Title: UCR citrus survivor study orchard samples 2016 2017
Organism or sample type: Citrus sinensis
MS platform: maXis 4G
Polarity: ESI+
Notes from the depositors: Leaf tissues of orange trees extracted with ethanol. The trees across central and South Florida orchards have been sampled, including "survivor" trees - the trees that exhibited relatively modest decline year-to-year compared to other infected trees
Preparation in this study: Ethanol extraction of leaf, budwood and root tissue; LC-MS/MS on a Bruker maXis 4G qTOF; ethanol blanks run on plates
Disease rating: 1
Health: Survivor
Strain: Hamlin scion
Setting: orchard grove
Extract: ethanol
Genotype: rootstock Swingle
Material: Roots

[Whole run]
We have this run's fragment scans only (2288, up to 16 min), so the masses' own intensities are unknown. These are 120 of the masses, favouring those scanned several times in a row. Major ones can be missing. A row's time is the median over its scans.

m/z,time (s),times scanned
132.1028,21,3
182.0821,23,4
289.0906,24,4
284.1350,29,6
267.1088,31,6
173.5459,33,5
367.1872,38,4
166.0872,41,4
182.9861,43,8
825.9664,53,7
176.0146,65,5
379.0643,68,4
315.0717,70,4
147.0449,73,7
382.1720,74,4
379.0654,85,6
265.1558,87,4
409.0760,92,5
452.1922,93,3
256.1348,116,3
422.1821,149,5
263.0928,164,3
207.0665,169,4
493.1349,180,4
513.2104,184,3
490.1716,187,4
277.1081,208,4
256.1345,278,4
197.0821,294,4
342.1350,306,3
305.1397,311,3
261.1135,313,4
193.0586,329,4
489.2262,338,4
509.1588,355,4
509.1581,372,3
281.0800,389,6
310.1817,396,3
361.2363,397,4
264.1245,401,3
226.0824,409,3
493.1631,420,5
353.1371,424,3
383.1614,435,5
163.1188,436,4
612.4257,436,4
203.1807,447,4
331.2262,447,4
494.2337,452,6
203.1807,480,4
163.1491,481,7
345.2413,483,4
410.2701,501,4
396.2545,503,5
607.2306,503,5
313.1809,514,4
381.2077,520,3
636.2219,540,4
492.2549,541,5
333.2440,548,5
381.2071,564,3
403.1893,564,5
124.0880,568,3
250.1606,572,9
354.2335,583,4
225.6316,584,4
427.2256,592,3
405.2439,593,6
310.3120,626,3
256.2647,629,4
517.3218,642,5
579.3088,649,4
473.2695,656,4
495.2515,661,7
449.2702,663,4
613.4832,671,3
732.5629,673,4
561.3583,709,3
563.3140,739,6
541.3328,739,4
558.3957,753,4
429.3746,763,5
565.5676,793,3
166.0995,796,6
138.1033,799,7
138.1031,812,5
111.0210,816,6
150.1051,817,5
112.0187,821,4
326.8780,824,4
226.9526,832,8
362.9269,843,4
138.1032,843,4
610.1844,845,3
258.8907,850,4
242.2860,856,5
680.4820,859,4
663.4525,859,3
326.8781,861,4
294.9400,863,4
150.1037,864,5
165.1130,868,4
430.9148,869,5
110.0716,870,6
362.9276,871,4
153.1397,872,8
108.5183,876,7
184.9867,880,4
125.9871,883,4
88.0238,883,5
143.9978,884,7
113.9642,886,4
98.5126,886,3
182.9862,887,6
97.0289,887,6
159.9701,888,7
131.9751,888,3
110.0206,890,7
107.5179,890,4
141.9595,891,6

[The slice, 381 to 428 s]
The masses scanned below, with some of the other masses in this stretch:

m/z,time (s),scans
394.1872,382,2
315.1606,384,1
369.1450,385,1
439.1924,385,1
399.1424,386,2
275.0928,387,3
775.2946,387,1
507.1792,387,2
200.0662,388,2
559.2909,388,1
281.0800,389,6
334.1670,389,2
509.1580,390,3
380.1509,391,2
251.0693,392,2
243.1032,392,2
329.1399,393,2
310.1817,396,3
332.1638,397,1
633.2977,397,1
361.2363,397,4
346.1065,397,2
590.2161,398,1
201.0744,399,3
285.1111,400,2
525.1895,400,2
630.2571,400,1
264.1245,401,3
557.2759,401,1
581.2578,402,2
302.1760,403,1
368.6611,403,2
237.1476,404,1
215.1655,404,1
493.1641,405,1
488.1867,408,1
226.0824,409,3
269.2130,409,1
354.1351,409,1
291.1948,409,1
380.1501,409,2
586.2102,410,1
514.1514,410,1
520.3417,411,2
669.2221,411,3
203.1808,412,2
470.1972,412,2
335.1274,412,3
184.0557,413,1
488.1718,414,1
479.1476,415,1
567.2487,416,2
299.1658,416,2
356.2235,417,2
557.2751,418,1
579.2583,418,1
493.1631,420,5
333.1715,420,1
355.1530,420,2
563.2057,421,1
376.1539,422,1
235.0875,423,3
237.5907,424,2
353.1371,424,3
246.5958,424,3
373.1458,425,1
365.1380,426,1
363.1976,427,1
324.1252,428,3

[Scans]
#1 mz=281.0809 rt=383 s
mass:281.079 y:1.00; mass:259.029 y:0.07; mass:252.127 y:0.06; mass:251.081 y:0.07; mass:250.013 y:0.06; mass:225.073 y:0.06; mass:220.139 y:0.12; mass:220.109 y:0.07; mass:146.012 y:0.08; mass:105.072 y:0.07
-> Ion formula C15H14NaO4+; adduct and structure open. This ion alone may not settle the call.

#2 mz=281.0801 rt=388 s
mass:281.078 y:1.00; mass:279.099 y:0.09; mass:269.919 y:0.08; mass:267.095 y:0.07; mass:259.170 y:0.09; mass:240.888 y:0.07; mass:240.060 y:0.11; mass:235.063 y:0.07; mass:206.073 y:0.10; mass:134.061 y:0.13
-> Ion formula C15H14NaO4+; adduct and structure open. This ion alone may not settle the call.

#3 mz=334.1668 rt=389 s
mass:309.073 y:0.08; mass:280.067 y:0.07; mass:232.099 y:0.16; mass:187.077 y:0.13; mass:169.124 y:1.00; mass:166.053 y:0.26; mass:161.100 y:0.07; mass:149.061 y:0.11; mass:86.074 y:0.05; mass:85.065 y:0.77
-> Ion formula C18H24NO5+; adduct and structure open. Class: Benzene and substituted derivatives.
Peak formulas, by exact mass:
85.065: C5H9O+
149.061: C9H9O2+
169.124: C10H17O2+
187.077: C12H11O2+

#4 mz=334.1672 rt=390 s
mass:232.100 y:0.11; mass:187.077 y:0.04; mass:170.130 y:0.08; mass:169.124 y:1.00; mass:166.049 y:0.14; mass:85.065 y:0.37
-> Ion formula probably C18H24NO5+. A better scan would help confirm this.

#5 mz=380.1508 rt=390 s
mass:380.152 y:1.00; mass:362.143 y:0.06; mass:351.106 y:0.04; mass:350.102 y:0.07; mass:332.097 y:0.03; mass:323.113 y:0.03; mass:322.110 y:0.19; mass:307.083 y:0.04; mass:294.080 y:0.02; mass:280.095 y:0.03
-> Ion formula probably C22H22NO5+.

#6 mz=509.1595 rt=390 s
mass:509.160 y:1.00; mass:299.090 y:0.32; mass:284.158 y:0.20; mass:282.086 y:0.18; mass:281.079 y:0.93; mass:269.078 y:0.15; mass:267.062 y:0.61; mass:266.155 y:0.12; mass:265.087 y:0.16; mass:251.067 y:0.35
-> Ion formula probably C29H26NaO7+. A better scan would help confirm this.
Peak formulas, by exact mass:
251.067: C14H12NaO3+
265.087: C17H13O3+
509.160: C29H26NaO7+ (precursor)

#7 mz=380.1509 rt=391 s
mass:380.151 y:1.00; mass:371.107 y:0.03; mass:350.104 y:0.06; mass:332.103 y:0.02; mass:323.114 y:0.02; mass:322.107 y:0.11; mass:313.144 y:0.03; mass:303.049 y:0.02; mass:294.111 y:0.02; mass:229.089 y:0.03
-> C22H22NO5+; most likely C22H21NO5 as [M+H]+. No structure assigned. A better scan would help confirm this.
Peak formulas, by exact mass:
294.111: C18H16NO3+ (loss of C4H6O2)
313.144: C19H21O4+ (loss of C3HNO)
322.107: C19H16NO4+ (loss of C3H6O)
350.104: C20H16NO5+ (loss of C2H6)
380.151: C22H22NO5+ (precursor)
Ranked candidates for C22H21NO5 [M+H]+:
COc1cc2c(cc1OC)-c1cc3ccc(OC)c(OC)c3c(=O)n1CC=C2 (0.12)
N-methyl-2,3,7,8-tetramethoxybenzophenanthridine-6(5H)-one, COc1cc2ccc3c4ccc(OC)c(OC)c4c(=O)n(C)c3c2cc1OC (0.05)
CCc1c2n(c(=O)c3c(OC)c(OC)ccc13)CCc1cc3c(cc1-2)OCO3 (0.03)
other (0.80)

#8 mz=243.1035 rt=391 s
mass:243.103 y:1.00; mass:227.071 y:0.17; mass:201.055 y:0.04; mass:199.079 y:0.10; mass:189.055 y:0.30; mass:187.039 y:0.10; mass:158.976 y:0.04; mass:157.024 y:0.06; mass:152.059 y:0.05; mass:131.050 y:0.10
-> Ion formula C15H15O3+; adduct and structure open. A better scan would help confirm this.

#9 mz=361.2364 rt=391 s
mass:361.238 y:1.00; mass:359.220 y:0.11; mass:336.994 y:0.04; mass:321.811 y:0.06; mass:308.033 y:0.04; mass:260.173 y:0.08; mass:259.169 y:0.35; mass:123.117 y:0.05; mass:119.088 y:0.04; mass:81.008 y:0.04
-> Ion formula probably C22H33O4+.

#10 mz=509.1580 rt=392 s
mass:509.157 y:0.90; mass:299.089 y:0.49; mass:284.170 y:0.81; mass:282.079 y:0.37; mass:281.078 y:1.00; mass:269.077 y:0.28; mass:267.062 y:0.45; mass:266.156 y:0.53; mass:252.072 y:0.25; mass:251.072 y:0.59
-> Ion formula C29H26NaO7+; adduct and structure open. A better scan would help confirm this.

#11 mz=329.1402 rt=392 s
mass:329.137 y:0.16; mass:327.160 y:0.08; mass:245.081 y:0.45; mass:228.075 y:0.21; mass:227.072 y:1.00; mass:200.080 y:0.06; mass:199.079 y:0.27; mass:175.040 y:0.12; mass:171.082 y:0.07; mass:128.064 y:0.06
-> Ion formula probably C19H21O5+. A better scan would help confirm this.
Peak formulas, by exact mass:
175.040: C10H7O3+
227.072: C14H11O3+
245.081: C14H13O4+ (loss of C5H8O)
329.137: C19H21O5+ (precursor)

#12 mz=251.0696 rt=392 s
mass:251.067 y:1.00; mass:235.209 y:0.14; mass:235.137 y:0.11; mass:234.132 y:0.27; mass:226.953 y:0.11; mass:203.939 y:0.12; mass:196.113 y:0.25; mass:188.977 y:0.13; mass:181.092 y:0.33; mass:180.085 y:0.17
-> Ion formula probably C14H12NaO3+. This ion alone may not settle the call. Some main peaks are unassigned, so the spectrum may be mixed.

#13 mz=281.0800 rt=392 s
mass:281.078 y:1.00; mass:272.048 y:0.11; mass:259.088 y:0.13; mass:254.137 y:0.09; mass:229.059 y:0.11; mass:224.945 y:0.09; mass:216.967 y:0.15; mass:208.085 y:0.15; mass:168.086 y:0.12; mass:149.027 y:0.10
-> Ion formula probably C15H14NaO4+. This ion alone may not settle the call.

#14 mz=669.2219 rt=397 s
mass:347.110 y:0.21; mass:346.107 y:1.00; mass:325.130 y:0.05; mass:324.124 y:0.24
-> Ion formula C38H34N2NaO8+; adduct and structure open.
Peak formulas, by exact mass:
324.124: C19H18NO4+

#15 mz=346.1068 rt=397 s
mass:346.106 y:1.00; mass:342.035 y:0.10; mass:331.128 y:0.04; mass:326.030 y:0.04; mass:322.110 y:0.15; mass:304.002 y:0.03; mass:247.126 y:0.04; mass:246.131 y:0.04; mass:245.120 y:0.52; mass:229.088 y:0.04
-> C19H17NNaO4+; most likely C19H17NO4 as [M+Na]+. No structure assigned. This ion alone may not settle the call.

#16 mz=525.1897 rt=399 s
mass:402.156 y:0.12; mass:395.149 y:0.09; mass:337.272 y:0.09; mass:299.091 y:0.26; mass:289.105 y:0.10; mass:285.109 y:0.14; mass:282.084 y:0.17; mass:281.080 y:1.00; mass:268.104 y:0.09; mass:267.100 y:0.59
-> Ion formula probably C30H30NaO7+.
Peak formulas, by exact mass:
285.109: C15H18NaO4+

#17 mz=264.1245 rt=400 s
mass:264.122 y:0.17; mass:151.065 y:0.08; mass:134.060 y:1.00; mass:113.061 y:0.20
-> C14H18NO4+; most likely C14H17NO4 as [M+H]+. No structure assigned. Class: Benzene and substituted derivatives.
Peak formulas, by exact mass:
113.061: C6H9O2+
134.060: C8H8NO+
264.122: C14H18NO4+ (precursor)

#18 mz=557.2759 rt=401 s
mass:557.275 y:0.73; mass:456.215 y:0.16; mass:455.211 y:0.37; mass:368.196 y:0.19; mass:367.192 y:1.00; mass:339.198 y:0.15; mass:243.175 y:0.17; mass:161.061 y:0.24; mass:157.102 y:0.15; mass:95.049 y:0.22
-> Ion formula C31H41O9+; adduct and structure open. A better scan would help confirm this.
Peak formulas, by exact mass:
95.049: C6H7O+
157.102: C12H13+
243.175: C17H23O+
367.192: C23H27O4+
557.275: C31H41O9+ (precursor)

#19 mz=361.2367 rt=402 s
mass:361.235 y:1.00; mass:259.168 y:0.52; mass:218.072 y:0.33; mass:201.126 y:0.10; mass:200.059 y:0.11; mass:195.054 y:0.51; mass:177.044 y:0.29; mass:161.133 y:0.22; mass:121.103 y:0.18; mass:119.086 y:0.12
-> C20H34NaO4+; most likely C20H34O4 as [M+Na]+. No structure assigned.

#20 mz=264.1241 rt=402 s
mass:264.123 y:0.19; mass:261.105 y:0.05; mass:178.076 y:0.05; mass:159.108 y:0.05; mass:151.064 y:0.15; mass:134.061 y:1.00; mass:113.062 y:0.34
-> C14H18NO4+; most likely C14H17NO4 as [M+H]+. No structure assigned. A better scan would help confirm this.
Peak formulas, by exact mass:
134.061: C8H8NO+
264.123: C14H18NO4+ (precursor)

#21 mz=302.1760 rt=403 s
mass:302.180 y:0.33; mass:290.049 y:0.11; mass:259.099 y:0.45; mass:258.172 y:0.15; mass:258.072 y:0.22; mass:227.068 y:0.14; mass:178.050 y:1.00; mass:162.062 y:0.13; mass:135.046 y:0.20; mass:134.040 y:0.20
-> Ion formula probably C18H24NO3+. A better scan would help confirm this. Some main peaks are unassigned, so the spectrum may be mixed.

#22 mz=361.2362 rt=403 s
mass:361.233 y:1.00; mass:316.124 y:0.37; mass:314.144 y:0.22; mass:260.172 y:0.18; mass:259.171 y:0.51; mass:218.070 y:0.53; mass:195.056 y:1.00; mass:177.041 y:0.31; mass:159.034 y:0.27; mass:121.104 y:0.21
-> Ion formula probably C20H34NaO4+. A better scan would help confirm this. Some main peaks are unassigned, so the spectrum may be mixed.

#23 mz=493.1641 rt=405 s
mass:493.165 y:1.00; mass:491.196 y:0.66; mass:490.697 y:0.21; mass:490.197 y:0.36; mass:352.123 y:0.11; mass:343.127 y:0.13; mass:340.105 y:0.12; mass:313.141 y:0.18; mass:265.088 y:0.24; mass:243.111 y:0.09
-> Ion formula probably C29H26NaO6+. A better scan would help confirm this.

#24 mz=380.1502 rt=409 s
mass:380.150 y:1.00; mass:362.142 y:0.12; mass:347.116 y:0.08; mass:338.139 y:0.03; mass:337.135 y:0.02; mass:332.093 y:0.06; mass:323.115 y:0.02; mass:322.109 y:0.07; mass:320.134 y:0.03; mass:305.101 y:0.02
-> Ion formula probably C22H22NO5+.

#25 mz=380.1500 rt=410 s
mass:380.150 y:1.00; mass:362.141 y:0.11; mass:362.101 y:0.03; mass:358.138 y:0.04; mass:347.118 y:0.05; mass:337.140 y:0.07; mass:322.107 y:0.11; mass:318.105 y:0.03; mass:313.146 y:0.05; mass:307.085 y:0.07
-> Ion formula probably C22H22NO5+.

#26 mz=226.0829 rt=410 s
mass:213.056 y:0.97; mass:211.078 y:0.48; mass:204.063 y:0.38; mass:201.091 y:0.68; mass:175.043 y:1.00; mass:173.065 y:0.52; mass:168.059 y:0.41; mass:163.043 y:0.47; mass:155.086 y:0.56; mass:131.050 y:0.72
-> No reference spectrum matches. No formula scored well. By mass alone: 155.086 C12H11+.

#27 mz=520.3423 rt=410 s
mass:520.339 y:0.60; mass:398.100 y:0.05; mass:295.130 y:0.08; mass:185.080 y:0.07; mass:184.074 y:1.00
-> A weak lead: LPC 18:2, C26H50NO7P, [M+H]+.
Peak formulas, by exact mass:
295.130: C12H24O6P+
520.339: C26H51NO7P+ (precursor)

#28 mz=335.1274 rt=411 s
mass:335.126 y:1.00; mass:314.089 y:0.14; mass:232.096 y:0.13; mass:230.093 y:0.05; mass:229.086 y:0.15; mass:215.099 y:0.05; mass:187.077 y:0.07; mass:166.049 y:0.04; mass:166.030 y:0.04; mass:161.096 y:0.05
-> Ion formula probably C19H20NaO4+. This ion alone may not settle the call.

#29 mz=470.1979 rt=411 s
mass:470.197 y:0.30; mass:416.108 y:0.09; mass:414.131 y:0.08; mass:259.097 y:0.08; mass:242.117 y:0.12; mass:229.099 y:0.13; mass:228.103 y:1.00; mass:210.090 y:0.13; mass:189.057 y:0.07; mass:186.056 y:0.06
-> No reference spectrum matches. Formula candidates: C29H28NO5+, score 0.22.

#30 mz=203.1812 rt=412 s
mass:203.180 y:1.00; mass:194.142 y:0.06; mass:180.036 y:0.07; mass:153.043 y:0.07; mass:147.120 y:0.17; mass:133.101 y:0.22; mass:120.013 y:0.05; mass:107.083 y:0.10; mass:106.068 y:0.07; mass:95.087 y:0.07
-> Ion formula C15H23+; adduct and structure open. A better scan would help confirm this.

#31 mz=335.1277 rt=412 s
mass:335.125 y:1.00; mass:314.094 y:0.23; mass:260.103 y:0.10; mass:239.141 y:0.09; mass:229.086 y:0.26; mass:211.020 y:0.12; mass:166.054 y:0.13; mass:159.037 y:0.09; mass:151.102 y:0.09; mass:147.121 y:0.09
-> Ion formula C19H20NaO4+; adduct and structure open. This ion alone may not settle the call.

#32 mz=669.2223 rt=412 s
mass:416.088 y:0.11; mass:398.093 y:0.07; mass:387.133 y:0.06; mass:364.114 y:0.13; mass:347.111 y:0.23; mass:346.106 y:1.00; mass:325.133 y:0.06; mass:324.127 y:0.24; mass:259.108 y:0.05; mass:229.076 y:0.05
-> Ion formula C38H34N2NaO8+; adduct and structure open. A better scan would help confirm this.
Peak formulas, by exact mass:
229.076: C16H9N2+

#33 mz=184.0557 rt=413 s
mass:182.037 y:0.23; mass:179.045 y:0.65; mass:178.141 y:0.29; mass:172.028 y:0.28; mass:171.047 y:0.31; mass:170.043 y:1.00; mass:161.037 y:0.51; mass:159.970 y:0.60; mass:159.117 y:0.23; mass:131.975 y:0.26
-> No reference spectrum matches. No formula scored well.

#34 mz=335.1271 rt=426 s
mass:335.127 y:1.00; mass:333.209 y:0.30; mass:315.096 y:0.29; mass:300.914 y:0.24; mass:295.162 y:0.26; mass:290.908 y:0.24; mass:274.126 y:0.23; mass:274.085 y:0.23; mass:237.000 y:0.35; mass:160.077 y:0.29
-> Ion formula probably C19H20NaO4+. This ion alone may not settle the call. Some main peaks are unassigned, so the spectrum may be mixed.

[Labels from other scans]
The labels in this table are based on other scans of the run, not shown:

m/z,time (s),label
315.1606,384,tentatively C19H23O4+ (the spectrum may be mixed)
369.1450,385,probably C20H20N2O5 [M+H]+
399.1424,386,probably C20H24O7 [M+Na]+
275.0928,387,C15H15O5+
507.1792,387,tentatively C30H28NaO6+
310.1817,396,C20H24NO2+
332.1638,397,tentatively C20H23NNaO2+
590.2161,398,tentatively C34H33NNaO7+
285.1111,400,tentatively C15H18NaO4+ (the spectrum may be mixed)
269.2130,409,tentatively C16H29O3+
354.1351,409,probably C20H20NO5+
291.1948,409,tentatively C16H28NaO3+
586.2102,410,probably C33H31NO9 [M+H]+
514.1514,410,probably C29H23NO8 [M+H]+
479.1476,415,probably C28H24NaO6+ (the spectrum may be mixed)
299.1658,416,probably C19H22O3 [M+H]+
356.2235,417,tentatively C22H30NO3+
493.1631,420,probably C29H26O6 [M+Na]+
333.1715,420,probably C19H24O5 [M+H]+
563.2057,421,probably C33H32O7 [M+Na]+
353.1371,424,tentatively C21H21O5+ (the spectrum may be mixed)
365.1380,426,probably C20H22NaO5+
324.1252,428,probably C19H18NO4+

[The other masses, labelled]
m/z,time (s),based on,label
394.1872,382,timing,probably [M+NH4]+ of the molecule that gives 399.1424 (C20H24O7)
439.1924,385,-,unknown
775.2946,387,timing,probably [2M+Na]+ of the molecule that gives 399.1424 (C20H24O7)
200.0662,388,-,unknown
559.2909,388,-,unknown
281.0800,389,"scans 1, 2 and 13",probably C15H14NaO4+
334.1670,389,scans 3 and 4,C18H24NO5+
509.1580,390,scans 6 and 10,tentatively C29H26NaO7+
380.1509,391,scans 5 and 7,probably C22H21NO5 [M+H]+
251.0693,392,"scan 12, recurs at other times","tentatively C14H12NaO3+ (the spectrum may be mixed) (perhaps background, or a peak's tail)"
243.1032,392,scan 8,probably C15H15O3+
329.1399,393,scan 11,tentatively C19H21O5+
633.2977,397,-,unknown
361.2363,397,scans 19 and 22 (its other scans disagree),probably C20H34O4 [M+Na]+
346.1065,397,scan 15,probably C19H17NO4 [M+Na]+
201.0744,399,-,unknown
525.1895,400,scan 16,tentatively C30H30NaO7+
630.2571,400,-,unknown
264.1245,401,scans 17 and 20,probably C14H17NO4 [M+H]+
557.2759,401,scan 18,probably C31H41O9+
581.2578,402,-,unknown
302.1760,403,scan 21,tentatively C18H24NO3+ (the spectrum may be mixed)
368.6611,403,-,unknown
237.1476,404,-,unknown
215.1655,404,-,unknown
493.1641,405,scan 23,tentatively C29H26NaO6+
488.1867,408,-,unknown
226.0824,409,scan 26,unknown
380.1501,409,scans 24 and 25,tentatively C22H22NO5+
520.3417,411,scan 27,"tentatively LPC 18:2, C26H50NO7P [M+H]+"
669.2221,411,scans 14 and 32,C38H34N2NaO8+
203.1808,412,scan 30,probably C15H23+
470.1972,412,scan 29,unknown
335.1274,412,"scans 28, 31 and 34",tentatively C19H20NaO4+
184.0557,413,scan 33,unknown
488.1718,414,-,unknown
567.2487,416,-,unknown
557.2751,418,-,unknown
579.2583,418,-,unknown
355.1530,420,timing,probably [M+Na]+ of the molecule that gives 333.1715 (C19H24O5)
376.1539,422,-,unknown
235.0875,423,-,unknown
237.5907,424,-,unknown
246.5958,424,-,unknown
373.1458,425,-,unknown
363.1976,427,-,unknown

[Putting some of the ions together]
- At 386 s, 3 masses probably come from one molecule, C20H24O7: 399.1424 [M+Na]+, 394.1872 [M+NH4]+ and 775.2946 [2M+Na]+.
- At 420 s, 2 masses probably come from one molecule, C19H24O5: 333.1715 [M+H]+ and 355.1530 [M+Na]+.